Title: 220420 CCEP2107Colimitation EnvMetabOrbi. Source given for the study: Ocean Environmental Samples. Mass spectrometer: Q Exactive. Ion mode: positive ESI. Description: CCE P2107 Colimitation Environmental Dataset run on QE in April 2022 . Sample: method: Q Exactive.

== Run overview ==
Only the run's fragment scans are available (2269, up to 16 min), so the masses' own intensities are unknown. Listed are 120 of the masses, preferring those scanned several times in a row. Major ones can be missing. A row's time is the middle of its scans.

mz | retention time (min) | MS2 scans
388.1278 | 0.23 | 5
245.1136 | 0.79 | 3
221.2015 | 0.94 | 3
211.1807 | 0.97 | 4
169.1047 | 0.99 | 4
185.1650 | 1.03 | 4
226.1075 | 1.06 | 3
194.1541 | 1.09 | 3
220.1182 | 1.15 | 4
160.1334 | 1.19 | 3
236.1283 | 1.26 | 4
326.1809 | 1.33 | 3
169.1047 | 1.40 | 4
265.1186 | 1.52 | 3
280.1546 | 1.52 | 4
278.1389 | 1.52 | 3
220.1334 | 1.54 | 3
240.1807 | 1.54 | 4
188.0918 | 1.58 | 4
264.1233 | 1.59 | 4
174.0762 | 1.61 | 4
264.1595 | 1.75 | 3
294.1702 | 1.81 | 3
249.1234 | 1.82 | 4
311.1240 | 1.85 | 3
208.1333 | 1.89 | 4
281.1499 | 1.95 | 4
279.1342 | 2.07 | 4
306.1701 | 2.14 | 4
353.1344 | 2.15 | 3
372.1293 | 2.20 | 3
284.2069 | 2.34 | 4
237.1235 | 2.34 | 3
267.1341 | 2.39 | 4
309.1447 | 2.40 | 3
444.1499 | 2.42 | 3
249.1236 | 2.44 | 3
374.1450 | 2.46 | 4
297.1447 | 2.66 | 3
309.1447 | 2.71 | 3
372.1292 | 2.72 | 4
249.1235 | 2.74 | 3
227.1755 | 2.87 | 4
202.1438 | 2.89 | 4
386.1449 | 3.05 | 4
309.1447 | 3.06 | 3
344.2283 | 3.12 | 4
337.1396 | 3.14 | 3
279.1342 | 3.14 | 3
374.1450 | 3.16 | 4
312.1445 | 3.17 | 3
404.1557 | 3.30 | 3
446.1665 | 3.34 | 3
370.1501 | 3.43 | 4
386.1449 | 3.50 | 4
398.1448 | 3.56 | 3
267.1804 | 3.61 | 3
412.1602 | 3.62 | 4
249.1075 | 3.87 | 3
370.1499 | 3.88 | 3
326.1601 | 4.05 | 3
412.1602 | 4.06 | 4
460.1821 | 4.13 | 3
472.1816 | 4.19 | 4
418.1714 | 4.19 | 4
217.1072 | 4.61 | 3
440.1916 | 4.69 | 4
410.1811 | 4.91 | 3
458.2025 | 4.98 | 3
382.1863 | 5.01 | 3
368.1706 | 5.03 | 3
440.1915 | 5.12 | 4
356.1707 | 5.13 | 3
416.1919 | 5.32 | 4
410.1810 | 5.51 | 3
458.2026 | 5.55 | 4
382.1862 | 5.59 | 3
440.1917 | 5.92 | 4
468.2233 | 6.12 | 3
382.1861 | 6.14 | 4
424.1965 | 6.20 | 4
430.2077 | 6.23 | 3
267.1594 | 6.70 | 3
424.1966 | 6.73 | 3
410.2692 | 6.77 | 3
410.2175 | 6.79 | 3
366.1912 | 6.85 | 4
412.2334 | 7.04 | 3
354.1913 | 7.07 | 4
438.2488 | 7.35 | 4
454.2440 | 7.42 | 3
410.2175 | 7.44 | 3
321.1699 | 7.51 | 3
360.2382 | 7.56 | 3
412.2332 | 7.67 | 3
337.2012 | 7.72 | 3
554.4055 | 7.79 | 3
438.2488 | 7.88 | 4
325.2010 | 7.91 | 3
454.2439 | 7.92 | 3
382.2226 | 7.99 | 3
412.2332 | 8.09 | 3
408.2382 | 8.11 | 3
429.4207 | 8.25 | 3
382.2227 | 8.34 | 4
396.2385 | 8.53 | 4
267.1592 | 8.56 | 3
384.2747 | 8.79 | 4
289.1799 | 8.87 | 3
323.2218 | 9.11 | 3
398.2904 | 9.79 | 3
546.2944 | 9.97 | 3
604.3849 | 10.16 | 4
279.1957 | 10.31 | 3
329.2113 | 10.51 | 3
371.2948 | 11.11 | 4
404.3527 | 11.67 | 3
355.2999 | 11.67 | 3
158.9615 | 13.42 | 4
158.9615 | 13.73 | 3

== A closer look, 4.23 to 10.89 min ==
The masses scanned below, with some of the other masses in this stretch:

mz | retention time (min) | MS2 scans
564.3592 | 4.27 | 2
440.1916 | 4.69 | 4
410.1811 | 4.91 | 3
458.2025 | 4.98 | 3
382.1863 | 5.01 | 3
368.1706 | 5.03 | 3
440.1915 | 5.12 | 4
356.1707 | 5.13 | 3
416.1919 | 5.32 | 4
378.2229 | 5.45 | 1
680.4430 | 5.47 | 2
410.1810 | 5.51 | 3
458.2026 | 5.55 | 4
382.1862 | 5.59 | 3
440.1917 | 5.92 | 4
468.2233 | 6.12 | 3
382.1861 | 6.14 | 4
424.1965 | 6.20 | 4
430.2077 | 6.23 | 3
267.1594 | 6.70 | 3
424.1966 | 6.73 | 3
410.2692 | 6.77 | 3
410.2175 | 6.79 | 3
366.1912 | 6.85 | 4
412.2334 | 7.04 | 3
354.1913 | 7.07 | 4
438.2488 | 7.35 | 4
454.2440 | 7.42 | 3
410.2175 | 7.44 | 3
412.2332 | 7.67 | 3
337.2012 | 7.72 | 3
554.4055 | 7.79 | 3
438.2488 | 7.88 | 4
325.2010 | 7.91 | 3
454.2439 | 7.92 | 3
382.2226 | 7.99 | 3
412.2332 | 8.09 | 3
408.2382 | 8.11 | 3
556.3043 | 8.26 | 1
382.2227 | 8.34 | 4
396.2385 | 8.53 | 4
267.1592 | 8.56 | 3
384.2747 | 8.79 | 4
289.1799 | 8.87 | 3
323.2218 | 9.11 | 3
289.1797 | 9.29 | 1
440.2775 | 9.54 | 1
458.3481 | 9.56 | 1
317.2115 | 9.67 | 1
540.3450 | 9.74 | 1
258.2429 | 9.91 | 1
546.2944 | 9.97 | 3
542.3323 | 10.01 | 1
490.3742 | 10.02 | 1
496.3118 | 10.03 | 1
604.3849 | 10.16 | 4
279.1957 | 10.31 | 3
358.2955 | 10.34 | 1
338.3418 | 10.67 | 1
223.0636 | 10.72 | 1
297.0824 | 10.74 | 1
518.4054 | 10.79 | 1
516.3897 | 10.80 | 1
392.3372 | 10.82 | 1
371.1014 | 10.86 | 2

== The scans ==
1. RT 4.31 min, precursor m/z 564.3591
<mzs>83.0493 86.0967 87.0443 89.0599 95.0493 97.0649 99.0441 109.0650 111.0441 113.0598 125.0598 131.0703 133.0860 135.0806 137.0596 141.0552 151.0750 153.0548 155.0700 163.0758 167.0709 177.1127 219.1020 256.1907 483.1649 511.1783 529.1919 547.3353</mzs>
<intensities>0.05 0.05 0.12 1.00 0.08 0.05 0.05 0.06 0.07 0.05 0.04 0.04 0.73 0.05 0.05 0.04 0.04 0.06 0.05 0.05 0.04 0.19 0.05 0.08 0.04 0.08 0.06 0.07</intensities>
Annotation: [M+NH4]+ of C24H50O13, probably dodecaethylene glycol, OCCOCCOCCOCCOCCOCCOCCOCCOCCOCCOCCOCCO. (p = 0.89). Class: Organooxygen compounds.
Candidates for C24H50O13 [M+NH4]+, with the chance of each: dodecaethylene glycol, OCCOCCOCCOCCOCCOCCOCCOCCOCCOCCOCCOCCO: 89% | something else: 11%
Peak formulas, by exact mass: 83.0493 C5H7O+ | 87.0443 C4H7O2+ | 89.0599 C4H9O2+ (piece *CCOCCO) | 95.0493 C6H7O+ | 97.0649 C6H9O+ | 99.0441 C5H7O2+ | 109.0650 C7H9O+ | 111.0441 C6H7O2+ | 113.0598 C6H9O2+ | 125.0598 C7H9O2+ | 131.0703 C6H11O3+ | 133.0860 C6H13O3+ (piece *CCOCCOCCO) | 135.0806 C9H11O+ | 137.0596 C8H9O2+ | 141.0552 C7H9O3+ | 151.0750 C9H11O2+ | 153.0548 C8H9O3+ | 155.0700 C8H11O3+ | 163.0758 C10H11O2+ | 167.0709 C9H11O3+ | 177.1127 C8H17O4+ (piece *CCOCCOCCOCCO) | 219.1020 C13H15O3+ | 256.1907 C14H26NO3+

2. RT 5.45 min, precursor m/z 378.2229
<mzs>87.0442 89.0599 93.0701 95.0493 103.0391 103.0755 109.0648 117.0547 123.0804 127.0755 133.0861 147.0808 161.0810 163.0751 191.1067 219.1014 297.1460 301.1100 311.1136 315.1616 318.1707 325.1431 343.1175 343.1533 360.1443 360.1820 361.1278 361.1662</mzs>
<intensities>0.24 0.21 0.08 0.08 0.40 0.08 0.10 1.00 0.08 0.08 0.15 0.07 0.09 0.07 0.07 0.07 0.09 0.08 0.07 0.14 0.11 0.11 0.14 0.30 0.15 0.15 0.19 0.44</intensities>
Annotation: Fragments with one fitting formula: 161.0810 C7H13O4+, 133.0861 C6H13O3+, 127.0755 C7H11O2+, 123.0804 C8H11O+, 117.0547 C5H9O3+, 109.0648 C7H9O+, 103.0755 C5H11O2+, 103.0391 C4H7O3+, 95.0493 C6H7O+, 93.0701 C7H9+, 89.0599 C4H9O2+, 87.0442 C4H7O2+. Possible markers: 89.0599 (polyethylene glycol unit).

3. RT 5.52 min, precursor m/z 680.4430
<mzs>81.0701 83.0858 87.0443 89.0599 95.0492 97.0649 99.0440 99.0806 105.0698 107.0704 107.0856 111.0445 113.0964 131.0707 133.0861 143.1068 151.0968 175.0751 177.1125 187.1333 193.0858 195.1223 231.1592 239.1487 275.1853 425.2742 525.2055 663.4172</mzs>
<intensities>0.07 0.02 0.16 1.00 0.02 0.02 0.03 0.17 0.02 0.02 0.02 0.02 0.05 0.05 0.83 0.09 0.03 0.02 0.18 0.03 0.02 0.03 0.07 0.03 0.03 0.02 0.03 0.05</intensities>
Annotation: C30H66NO15+; most likely C30H62O15 as [M+NH4]+. No structure assigned. (p = 0.97). Class: Organooxygen compounds.
Candidates for C30H62O15 [M+NH4]+, with the chance of each: CCC(COCCOCCOCCOCCO)(COCCOCCOCCOCCO)COCCOCCOCCOCCO (in silico): 10% | OCCOCCOCCOCCOCCOCCOCCCCOCCOCCOCCOCCOCCOCCOCCO: 4% | something else: 86%
Peak formulas, by exact mass: 81.0701 C6H9+ | 87.0443 C4H7O2+ | 89.0599 C4H9O2+ | 99.0806 C6H11O+ | 113.0964 C7H13O+ | 131.0707 C6H11O3+ | 133.0861 C6H13O3+ | 143.1068 C8H15O2+ | 177.1125 C8H17O4+ | 231.1592 C12H23O4+ | 663.4172 C30H63O15+ loss of NH3

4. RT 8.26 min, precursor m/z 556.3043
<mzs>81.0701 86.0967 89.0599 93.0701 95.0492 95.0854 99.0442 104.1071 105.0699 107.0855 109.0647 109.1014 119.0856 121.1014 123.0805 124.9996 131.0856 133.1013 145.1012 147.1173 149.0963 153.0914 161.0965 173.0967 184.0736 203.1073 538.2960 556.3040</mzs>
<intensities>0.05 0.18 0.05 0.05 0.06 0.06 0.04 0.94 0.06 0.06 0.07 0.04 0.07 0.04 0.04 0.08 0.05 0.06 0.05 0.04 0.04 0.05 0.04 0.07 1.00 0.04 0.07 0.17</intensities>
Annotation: The ion is C28H47NO8P+. (p = 0.99). Class: Glycerophospholipids.
Peak formulas, by exact mass: 81.0701 C6H9+ | 86.0967 C5H12N+ | 93.0701 C7H9+ | 95.0492 C6H7O+ | 95.0854 C7H11+ | 99.0442 C5H7O2+ | 104.1071 C5H14NO+ | 105.0699 C8H9+ | 107.0855 C8H11+ | 109.0647 C7H9O+ | 109.1014 C8H13+ | 119.0856 C9H11+ | 121.1014 C9H13+ | 123.0805 C8H11O+ | 124.9996 C2H6O4P+ | 131.0856 C10H11+ | 133.1013 C10H13+ | 145.1012 C11H13+ | 149.0963 C10H13O+ | 153.0914 C9H13O2+ | 161.0965 C11H13O+ | 173.0967 C12H13O+ | 184.0736 C5H15NO4P+ | 203.1073 C13H15O2+ | 556.3040 C28H47NO8P+ (precursor)

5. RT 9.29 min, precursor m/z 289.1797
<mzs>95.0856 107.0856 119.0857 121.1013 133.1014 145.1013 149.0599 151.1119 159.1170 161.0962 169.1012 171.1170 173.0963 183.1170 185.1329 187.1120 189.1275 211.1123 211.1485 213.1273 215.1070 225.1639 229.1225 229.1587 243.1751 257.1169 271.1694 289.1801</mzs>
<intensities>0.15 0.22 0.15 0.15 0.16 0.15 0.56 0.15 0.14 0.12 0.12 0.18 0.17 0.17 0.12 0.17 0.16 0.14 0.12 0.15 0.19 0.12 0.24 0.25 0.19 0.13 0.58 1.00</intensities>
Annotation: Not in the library, but it fragments like 3,8,12,16-tetramethyl-7,18-dioxatricyclo[13.3.0.06,8]octadeca-2,11,15-trien-17-one (CC1=CCCC2(C)OC2CCC(C)=CC2OC(=O)C(C)=C2CC1) offset by -28.0313 = -C2H4. So [M+H]+ of C18H24O3. The scaffold is a hypothesis.
Peak formulas, by exact mass: 95.0856 C7H11+ loss of C11H14O3 | 107.0856 C8H11+ loss of C10H14O3 | 119.0857 C9H11+ loss of C9H14O3 | 121.1013 C9H13+ loss of C9H12O3 | 133.1014 C10H13+ loss of C8H12O3 | 145.1013 C11H13+ loss of C7H12O3 | 149.0599 C9H9O2+ loss of C9H16O | 151.1119 C10H15O+ loss of C8H10O2 | 159.1170 C12H15+ loss of C6H10O3 | 161.0962 C11H13O+ loss of C7H12O2 | 169.1012 C13H13+ loss of C5H12O3 | 171.1170 C13H15+ loss of C5H10O3 | 173.0963 C12H13O+ loss of C6H12O2 | 183.1170 C14H15+ loss of C4H10O3 | 185.1329 C14H17+ loss of C4H8O3 | 189.1275 C13H17O+ loss of C5H8O2 | 211.1123 C15H15O+ | 211.1485 C16H19+ loss of C2H6O3 | 213.1273 C15H17O+ loss of C3H8O2 | 225.1639 C17H21+ loss of CH2O2 + H2O | 229.1587 C16H21O+ loss of C2H4O2 | 243.1751 C17H23O+ loss of CH2O2 | 271.1694 C18H23O2+ loss of H2O | 289.1801 C18H25O3+ (precursor)

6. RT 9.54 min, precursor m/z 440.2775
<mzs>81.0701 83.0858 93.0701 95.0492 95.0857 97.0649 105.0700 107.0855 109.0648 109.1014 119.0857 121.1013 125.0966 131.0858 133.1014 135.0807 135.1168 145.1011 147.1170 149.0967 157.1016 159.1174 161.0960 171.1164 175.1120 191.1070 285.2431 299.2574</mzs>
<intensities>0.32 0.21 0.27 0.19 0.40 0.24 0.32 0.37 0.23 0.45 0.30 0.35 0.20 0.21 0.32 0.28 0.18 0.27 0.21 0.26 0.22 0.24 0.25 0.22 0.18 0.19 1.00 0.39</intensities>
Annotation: LPE 15:0, C20H42NO7P, [M+H]+; lysophosphatidylethanolamine by its class-specific fragments. Branching and the place of the chain on the backbone are not determined.
Peak formulas, by exact mass: 81.0701 C6H9+ | 83.0858 C6H11+ | 93.0701 C7H9+ | 95.0492 C6H7O+ | 95.0857 C7H11+ | 97.0649 C6H9O+ | 105.0700 C8H9+ | 107.0855 C8H11+ | 109.0648 C7H9O+ | 109.1014 C8H13+ | 119.0857 C9H11+ | 121.1013 C9H13+ | 125.0966 C8H13O+ | 131.0858 C10H11+ | 133.1014 C10H13+ | 135.0807 C9H11O+ | 135.1168 C10H15+ | 145.1011 C11H13+ | 147.1170 C11H15+ | 149.0967 C10H13O+ | 157.1016 C12H13+ | 159.1174 C12H15+ | 161.0960 C11H13O+ | 171.1164 C13H15+ | 175.1120 C12H15O+ | 191.1070 C12H15O2+ | 285.2431 C17H33O3+ loss of C3H10NO4P

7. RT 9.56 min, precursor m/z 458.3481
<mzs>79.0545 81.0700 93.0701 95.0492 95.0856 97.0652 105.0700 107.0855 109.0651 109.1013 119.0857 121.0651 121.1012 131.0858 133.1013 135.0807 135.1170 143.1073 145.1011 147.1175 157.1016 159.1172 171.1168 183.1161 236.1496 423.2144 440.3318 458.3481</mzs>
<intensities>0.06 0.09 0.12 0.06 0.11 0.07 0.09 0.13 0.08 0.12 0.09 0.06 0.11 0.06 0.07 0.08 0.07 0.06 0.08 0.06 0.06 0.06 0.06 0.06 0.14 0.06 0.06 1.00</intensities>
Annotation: C25H48NO6+; most likely C25H47NO6 as [M+H]+. No structure assigned. (p = 0.84).
Peak formulas, by exact mass: 79.0545 C6H7+ | 81.0700 C6H9+ | 93.0701 C7H9+ | 95.0492 C6H7O+ | 95.0856 C7H11+ | 97.0652 C6H9O+ | 105.0700 C8H9+ | 107.0855 C8H11+ | 109.0651 C7H9O+ | 109.1013 C8H13+ | 119.0857 C9H11+ | 121.0651 C8H9O+ | 121.1012 C9H13+ | 131.0858 C10H11+ | 133.1013 C10H13+ | 135.0807 C9H11O+ | 135.1170 C10H15+ | 143.1073 C8H15O2+ | 145.1011 C11H13+ | 147.1175 C11H15+ | 157.1016 C12H13+ | 159.1172 C12H15+ | 171.1168 C13H15+ | 236.1496 C10H22NO5+ | 458.3481 C25H48NO6+ (precursor)

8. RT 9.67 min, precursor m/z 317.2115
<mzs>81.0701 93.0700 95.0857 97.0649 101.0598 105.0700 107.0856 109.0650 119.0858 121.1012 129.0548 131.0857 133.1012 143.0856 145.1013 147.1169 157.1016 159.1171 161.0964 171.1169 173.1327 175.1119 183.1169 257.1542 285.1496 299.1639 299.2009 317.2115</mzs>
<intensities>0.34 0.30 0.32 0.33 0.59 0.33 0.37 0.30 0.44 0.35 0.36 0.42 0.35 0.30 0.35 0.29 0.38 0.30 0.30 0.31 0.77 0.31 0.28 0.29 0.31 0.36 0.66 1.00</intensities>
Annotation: Level 3: related to the [M+H-H2O]+ ion of Dehydroepiandrosterone, CC12CCC3C(CC=C4CC(O)CCC43C)C1CCC2=O, with +CH2O2 (+46.0055 Da). Ion formula C20H29O3+. The link is tentative.
Peak formulas, by exact mass: 81.0701 C6H9+ | 93.0700 C7H9+ | 95.0857 C7H11+ | 97.0649 C6H9O+ | 101.0598 C5H9O2+ | 105.0700 C8H9+ | 107.0856 C8H11+ | 119.0858 C9H11+ loss of C11H18O3 | 121.1012 C9H13+ loss of C11H16O3 | 131.0857 C10H11+ loss of C10H18O3 | 133.1012 C10H13+ loss of C10H16O3 | 143.0856 C11H11+ loss of C9H18O3 | 145.1013 C11H13+ loss of C9H16O3 | 147.1169 C11H15+ loss of C9H14O3 | 157.1016 C12H13+ loss of C8H16O3 | 159.1171 C12H15+ loss of C8H14O3 | 161.0964 C11H13O+ loss of C9H16O2 | 171.1169 C13H15+ loss of C7H14O3 | 173.1327 C13H17+ loss of C7H12O3 | 175.1119 C12H15O+ loss of C8H14O2 | 183.1169 C14H15+ loss of C6H14O3 | 257.1542 C17H21O2+ loss of C3H8O | 299.2009 C20H27O2+ loss of H2O | 317.2115 C20H29O3+ (precursor)

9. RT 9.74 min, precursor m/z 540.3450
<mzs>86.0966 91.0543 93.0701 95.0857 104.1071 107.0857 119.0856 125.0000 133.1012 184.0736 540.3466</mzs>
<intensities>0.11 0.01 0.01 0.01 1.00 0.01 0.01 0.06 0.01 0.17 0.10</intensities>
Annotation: The ion is C29H51NO6P+. (p = 0.96). Class: Glycerophospholipids.
Peak formulas, by exact mass: 86.0966 C5H12N+ | 104.1071 C5H14NO+ | 125.0000 C2H6O4P+ | 184.0736 C5H15NO4P+ | 540.3466 C29H51NO6P+ (precursor)

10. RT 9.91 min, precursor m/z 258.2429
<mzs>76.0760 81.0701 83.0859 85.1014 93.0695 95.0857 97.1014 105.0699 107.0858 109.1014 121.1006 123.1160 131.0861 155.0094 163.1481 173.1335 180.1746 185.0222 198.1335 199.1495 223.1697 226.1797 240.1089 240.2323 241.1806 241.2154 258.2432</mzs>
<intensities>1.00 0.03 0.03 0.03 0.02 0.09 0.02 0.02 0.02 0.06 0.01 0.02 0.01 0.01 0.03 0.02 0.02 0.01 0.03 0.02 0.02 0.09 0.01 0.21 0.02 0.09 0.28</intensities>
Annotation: Level 2: Lauric isopropanolamide | C15H31NO2 | [M+H]+ | C(=O)(CCCCCCCCCCC)NCC(C)O The spectrum does not place double bonds or branches. Compound class: Lipids and lipid-like molecules / Fatty Acyls.
Peak formulas, by exact mass: 76.0760 C3H10NO+ loss of C12H22O | 81.0701 C6H9+ | 83.0859 C6H11+ loss of C9H21NO2 | 85.1014 C6H13+ loss of C9H19NO2 | 95.0857 C7H11+ | 97.1014 C7H13+ loss of C8H19NO2 | 109.1014 C8H13+ | 123.1160 C9H15+ | 240.2323 C15H30NO+ loss of H2O | 258.2432 C15H32NO2+ (precursor)

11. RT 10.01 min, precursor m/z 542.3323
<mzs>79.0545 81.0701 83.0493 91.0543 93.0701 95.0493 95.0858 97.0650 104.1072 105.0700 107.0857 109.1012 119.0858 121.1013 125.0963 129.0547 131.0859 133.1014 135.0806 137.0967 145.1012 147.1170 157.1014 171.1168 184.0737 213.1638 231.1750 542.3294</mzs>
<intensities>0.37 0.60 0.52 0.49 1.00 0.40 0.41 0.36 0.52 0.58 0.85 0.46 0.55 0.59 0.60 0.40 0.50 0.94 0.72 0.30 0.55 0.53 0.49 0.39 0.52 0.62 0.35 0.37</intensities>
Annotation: Formula candidates: C28H48NO9+ 0.81. Under C28H48NO9+: assigned product ions: 231.1750 C16H23O+, 213.1638 C16H21+, 171.1168 C13H15+, 157.1014 C12H13+, 147.1170 C11H15+, 145.1012 C11H13+, 137.0967 C9H13O+, 135.0806 C9H11O+, 133.1014 C10H13+, 131.0859 C10H11+, 129.0547 C6H9O3+, 125.0963 C8H13O+, 121.1013 C9H13+, 119.0858 C9H11+, 109.1012 C8H13+, 107.0857 C8H11+, 105.0700 C8H9+, 97.0650 C6H9O+, 95.0858 C7H11+, 95.0493 C6H7O+, 93.0701 C7H9+, 91.0543 C7H7+, 83.0493 C5H7O+, 81.0701 C6H9+, 79.0545 C6H7+.

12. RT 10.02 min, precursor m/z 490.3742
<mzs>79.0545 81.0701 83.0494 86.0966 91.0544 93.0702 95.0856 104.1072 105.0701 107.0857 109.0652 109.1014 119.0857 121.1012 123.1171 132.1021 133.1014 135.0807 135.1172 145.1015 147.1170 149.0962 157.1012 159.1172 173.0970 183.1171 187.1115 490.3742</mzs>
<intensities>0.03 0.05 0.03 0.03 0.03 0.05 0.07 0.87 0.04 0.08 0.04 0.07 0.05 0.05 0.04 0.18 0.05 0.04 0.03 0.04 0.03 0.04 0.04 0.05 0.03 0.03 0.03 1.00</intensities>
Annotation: Tentatively LDGCC 16:0, CCCCCCCCCCCCCCCC(=O)OCC(O)COC(OCC[N+](C)(C)C)C(=O)[O-] or a related isomer (C26H51NO7, [M+H]+). (p = 0.68).
Peak formulas, by exact mass: 81.0701 C6H9+ | 93.0702 C7H9+ | 95.0856 C7H11+ | 104.1072 C5H14NO+ | 105.0701 C8H9+ | 107.0857 C8H11+ | 109.0652 C7H9O+ | 109.1014 C8H13+ | 119.0857 C9H11+ | 121.1012 C9H13+ | 123.1171 C9H15+ | 132.1021 C6H14NO2+ | 133.1014 C10H13+ | 135.0807 C9H11O+ | 145.1015 C11H13+ | 149.0962 C10H13O+ | 157.1012 C12H13+ | 159.1172 C12H15+ | 490.3742 C26H52NO7+ (precursor)

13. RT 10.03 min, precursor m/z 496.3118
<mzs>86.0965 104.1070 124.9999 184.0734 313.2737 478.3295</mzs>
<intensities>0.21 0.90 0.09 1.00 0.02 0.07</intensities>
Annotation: Fragments with one fitting formula: 104.1070 C5H14NO+, 86.0965 C5H12N+. Possible markers: 104.1070 (choline).

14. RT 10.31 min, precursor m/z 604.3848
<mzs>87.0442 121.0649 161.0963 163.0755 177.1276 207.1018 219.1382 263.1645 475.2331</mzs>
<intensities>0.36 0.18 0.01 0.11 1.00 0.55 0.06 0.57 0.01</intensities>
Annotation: The ion is C34H54NO8+. (p = 0.98). Class: Benzene and substituted derivatives.
Peak formulas, by exact mass: 87.0442 C4H7O2+ | 121.0649 C8H9O+ | 163.0755 C10H11O2+ | 177.1276 C12H17O+ | 207.1018 C12H15O3+ | 219.1382 C14H19O2+ | 263.1645 C16H23O3+

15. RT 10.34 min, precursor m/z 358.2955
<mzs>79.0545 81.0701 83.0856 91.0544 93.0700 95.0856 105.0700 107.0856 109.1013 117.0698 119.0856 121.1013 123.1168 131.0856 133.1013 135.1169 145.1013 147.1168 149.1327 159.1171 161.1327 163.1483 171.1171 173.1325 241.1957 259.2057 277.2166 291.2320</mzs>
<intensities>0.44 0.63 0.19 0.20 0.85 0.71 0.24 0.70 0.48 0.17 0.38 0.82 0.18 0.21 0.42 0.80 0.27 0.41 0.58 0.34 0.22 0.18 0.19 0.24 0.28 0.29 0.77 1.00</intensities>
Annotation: C20H40NO4+; most likely C20H36O4 as [M+NH4]+. No structure assigned. (p = 0.94).
Peak formulas, by exact mass: 79.0545 C6H7+ | 81.0701 C6H9+ | 83.0856 C6H11+ | 91.0544 C7H7+ | 93.0700 C7H9+ | 95.0856 C7H11+ | 105.0700 C8H9+ | 107.0856 C8H11+ | 109.1013 C8H13+ | 117.0698 C9H9+ | 119.0856 C9H11+ | 121.1013 C9H13+ | 123.1168 C9H15+ | 131.0856 C10H11+ | 133.1013 C10H13+ | 135.1169 C10H15+ | 145.1013 C11H13+ | 147.1168 C11H15+ | 149.1327 C11H17+ | 159.1171 C12H15+ | 161.1327 C12H17+ | 163.1483 C12H19+ | 171.1171 C13H15+ | 173.1325 C13H17+ | 241.1957 C18H25+ | 259.2057 C18H27O+ | 277.2166 C18H29O2+ | 291.2320 C19H31O2+

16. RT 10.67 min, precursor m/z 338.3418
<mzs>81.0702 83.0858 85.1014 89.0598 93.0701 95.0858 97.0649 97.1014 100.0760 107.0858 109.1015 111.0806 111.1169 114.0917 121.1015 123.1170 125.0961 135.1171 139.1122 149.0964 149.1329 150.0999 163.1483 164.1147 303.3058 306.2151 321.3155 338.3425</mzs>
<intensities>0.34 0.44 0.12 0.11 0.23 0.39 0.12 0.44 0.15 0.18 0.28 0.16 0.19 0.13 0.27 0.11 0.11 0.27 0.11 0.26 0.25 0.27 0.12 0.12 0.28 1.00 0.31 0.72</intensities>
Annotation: The ion is C22H44NO+. (p = 1.00). Class: Fatty Acyls.
Peak formulas, by exact mass: 81.0702 C6H9+ | 83.0858 C6H11+ | 85.1014 C6H13+ | 93.0701 C7H9+ | 95.0858 C7H11+ | 97.0649 C6H9O+ | 97.1014 C7H13+ | 100.0760 C5H10NO+ | 107.0858 C8H11+ | 109.1015 C8H13+ | 111.0806 C7H11O+ | 111.1169 C8H15+ | 114.0917 C6H12NO+ | 121.1015 C9H13+ | 123.1170 C9H15+ | 125.0961 C8H13O+ | 135.1171 C10H15+ | 139.1122 C9H15O+ loss of C13H29N | 149.1329 C11H17+ | 163.1483 C12H19+ | 303.3058 C22H39+ loss of H2O + NH3 | 321.3155 C22H41O+ loss of NH3 | 338.3425 C22H44NO+ (precursor)

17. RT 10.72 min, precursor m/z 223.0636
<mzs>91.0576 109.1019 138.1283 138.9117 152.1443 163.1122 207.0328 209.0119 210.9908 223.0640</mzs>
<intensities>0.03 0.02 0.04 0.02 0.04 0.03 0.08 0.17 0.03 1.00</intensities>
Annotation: No confident match or formula.

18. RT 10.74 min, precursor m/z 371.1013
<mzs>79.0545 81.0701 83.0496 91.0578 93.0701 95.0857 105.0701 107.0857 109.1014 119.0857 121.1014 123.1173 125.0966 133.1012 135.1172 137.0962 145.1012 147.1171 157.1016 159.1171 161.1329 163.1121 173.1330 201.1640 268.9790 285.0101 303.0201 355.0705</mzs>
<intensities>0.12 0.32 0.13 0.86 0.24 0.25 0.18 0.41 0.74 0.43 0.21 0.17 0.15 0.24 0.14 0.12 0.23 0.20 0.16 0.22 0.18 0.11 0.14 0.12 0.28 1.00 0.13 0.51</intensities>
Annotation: Fragments with one fitting formula: 163.1121 C11H15O+, 161.1329 C12H17+, 159.1171 C12H15+, 157.1016 C12H13+, 147.1171 C11H15+, 145.1012 C11H13+, 137.0962 C9H13O+, 135.1172 C10H15+, 133.1012 C10H13+, 125.0966 C8H13O+, 123.1173 C9H15+, 121.1014 C9H13+, 119.0857 C9H11+, 109.1014 C8H13+, 107.0857 C8H11+, 105.0701 C8H9+, 95.0857 C7H11+, 93.0701 C7H9+, 83.0496 C5H7O+, 81.0701 C6H9+, 79.0545 C6H7+.

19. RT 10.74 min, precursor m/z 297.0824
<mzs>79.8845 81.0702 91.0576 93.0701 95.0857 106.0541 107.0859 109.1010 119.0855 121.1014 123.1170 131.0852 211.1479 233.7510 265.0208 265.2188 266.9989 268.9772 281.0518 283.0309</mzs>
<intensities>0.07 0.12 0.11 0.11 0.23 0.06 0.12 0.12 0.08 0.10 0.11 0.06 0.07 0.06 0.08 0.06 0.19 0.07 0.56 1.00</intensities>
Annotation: Fragments with one fitting formula: 131.0852 C10H11+, 95.0857 C7H11+, 93.0701 C7H9+, 81.0702 C6H9+.

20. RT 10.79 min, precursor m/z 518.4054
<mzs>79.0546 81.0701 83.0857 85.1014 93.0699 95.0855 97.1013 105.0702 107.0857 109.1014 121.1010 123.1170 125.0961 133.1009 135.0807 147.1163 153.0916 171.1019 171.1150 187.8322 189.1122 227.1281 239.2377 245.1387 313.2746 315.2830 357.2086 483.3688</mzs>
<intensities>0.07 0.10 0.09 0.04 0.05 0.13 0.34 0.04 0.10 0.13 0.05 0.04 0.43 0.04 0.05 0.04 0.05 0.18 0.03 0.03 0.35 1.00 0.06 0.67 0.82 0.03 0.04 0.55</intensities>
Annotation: Best ion formula, uncertain: C28H56NO7+.
Peak formulas, by exact mass: 79.0546 C6H7+ | 81.0701 C6H9+ | 83.0857 C6H11+ | 93.0699 C7H9+ | 95.0855 C7H11+ | 97.1013 C7H13+ | 105.0702 C8H9+ | 107.0857 C8H11+ | 109.1014 C8H13+ | 121.1010 C9H13+ | 123.1170 C9H15+ | 125.0961 C8H13O+ | 133.1009 C10H13+ | 135.0807 C9H11O+ | 153.0916 C9H13O2+ | 171.1019 C9H15O3+ | 189.1122 C9H17O4+ | 227.1281 C12H19O4+ | 239.2377 C16H31O+ | 245.1387 C12H21O5+ | 313.2746 C19H37O3+ | 483.3688 C28H51O6+ loss of H2O + NH3

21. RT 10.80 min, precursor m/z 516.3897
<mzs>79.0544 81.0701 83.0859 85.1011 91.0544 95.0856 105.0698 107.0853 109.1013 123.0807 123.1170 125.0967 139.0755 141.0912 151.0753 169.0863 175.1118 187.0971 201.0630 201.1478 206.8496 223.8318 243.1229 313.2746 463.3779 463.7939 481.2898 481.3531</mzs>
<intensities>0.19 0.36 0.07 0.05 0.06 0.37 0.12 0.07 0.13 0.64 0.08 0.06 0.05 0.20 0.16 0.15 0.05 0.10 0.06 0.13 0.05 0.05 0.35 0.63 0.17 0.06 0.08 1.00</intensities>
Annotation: Best ion formula, uncertain: C28H54NO7+.
Peak formulas, by exact mass: 79.0544 C6H7+ | 81.0701 C6H9+ | 83.0859 C6H11+ | 85.1011 C6H13+ | 91.0544 C7H7+ | 95.0856 C7H11+ | 105.0698 C8H9+ | 107.0853 C8H11+ | 109.1013 C8H13+ | 123.0807 C8H11O+ | 123.1170 C9H15+ | 125.0967 C8H13O+ | 139.0755 C8H11O2+ | 141.0912 C8H13O2+ | 151.0753 C9H11O2+ | 169.0863 C9H13O3+ | 175.1118 C12H15O+ | 187.0971 C9H15O4+ | 243.1229 C12H19O5+ | 313.2746 C19H37O3+ | 481.3531 C28H49O6+ loss of H2O + NH3

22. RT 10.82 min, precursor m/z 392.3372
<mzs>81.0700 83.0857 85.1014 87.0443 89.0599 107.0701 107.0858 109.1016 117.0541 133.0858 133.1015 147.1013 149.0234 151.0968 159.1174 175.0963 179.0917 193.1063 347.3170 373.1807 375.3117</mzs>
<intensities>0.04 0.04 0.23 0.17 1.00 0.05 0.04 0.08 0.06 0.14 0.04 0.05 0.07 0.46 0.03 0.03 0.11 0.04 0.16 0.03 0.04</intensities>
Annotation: Best ion formula, uncertain: C21H46NO5+. (p = 0.67).
Candidates for C21H42O5 [M+NH4]+, with the chance of each: CCCCCCCCCCCCCCOCCOCCOCCOC=O (in silico): 16% | something else: 84%
Peak formulas, by exact mass: 83.0857 C6H11+ | 85.1014 C6H13+ | 87.0443 C4H7O2+ | 107.0701 C4H11O3+ | 107.0858 C8H11+ | 109.1016 C8H13+ | 117.0541 C5H9O3+ | 147.1013 C7H15O3+ | 151.0968 C6H15O4+ | 179.0917 C7H15O5+ | 347.3170 C20H43O4+ loss of CH3NO

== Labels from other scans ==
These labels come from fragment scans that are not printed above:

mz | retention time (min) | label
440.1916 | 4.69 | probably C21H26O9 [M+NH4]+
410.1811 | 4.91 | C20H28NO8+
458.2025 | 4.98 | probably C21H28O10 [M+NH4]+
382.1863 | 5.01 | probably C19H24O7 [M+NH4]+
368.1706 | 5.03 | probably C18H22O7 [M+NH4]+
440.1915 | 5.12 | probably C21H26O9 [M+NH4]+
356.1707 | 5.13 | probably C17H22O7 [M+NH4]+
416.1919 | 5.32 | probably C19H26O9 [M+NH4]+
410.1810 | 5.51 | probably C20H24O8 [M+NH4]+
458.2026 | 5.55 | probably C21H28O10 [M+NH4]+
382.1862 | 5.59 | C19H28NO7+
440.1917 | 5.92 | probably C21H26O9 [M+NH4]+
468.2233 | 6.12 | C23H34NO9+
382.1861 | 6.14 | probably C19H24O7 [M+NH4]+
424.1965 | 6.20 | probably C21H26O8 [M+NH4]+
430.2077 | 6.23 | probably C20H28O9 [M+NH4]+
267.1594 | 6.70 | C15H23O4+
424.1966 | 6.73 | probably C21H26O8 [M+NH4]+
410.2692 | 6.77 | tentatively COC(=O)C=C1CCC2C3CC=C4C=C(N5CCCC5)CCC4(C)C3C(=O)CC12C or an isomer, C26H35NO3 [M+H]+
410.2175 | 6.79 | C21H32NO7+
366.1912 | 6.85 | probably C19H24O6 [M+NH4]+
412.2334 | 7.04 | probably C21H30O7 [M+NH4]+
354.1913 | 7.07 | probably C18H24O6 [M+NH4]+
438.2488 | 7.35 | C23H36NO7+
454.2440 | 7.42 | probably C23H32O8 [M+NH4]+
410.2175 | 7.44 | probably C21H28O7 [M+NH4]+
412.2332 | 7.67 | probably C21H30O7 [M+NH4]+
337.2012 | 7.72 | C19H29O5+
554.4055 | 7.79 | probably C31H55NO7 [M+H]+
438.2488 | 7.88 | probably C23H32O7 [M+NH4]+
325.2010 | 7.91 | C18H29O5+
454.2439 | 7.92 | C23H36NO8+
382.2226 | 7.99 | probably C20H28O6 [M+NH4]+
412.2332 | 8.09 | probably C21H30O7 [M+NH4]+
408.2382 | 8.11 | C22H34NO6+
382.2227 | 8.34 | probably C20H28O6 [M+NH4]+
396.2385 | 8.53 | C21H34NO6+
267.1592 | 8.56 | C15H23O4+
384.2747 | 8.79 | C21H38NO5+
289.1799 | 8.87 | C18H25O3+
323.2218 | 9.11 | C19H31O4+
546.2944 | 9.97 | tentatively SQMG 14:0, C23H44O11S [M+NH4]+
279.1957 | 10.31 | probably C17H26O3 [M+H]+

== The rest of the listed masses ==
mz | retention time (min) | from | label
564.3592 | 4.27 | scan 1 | likely dodecaethylene glycol, C24H50O13 [M+NH4]+, usually a lab contaminant
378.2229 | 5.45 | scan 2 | unknown
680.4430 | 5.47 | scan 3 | probably C30H62O15 [M+NH4]+, in a PEG-type series, so probably a contaminant
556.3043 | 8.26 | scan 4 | C28H47NO8P+
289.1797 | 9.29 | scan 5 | probably C18H24O3 [M+H]+
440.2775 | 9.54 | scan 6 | LPE 15:0, C20H42NO7P [M+H]+
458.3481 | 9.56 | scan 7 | probably C25H47NO6 [M+H]+
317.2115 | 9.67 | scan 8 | C20H29O3+
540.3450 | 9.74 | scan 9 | C29H51NO6P+
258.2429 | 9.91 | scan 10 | putatively Lauric isopropanolamide or an isomer, C15H31NO2 [M+H]+
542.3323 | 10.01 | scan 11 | unknown
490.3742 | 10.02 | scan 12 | tentatively LDGCC 16:0 or an isomer, C26H51NO7 [M+H]+
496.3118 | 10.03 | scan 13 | unknown
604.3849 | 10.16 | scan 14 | C34H54NO8+
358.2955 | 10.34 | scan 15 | probably C20H36O4 [M+NH4]+
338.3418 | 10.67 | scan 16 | C22H44NO+
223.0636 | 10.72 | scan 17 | unknown
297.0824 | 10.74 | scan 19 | unknown
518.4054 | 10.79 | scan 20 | tentatively C28H56NO7+
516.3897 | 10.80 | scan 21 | tentatively C28H54NO7+
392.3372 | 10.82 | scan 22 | tentatively C21H46NO5+
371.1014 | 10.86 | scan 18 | unknown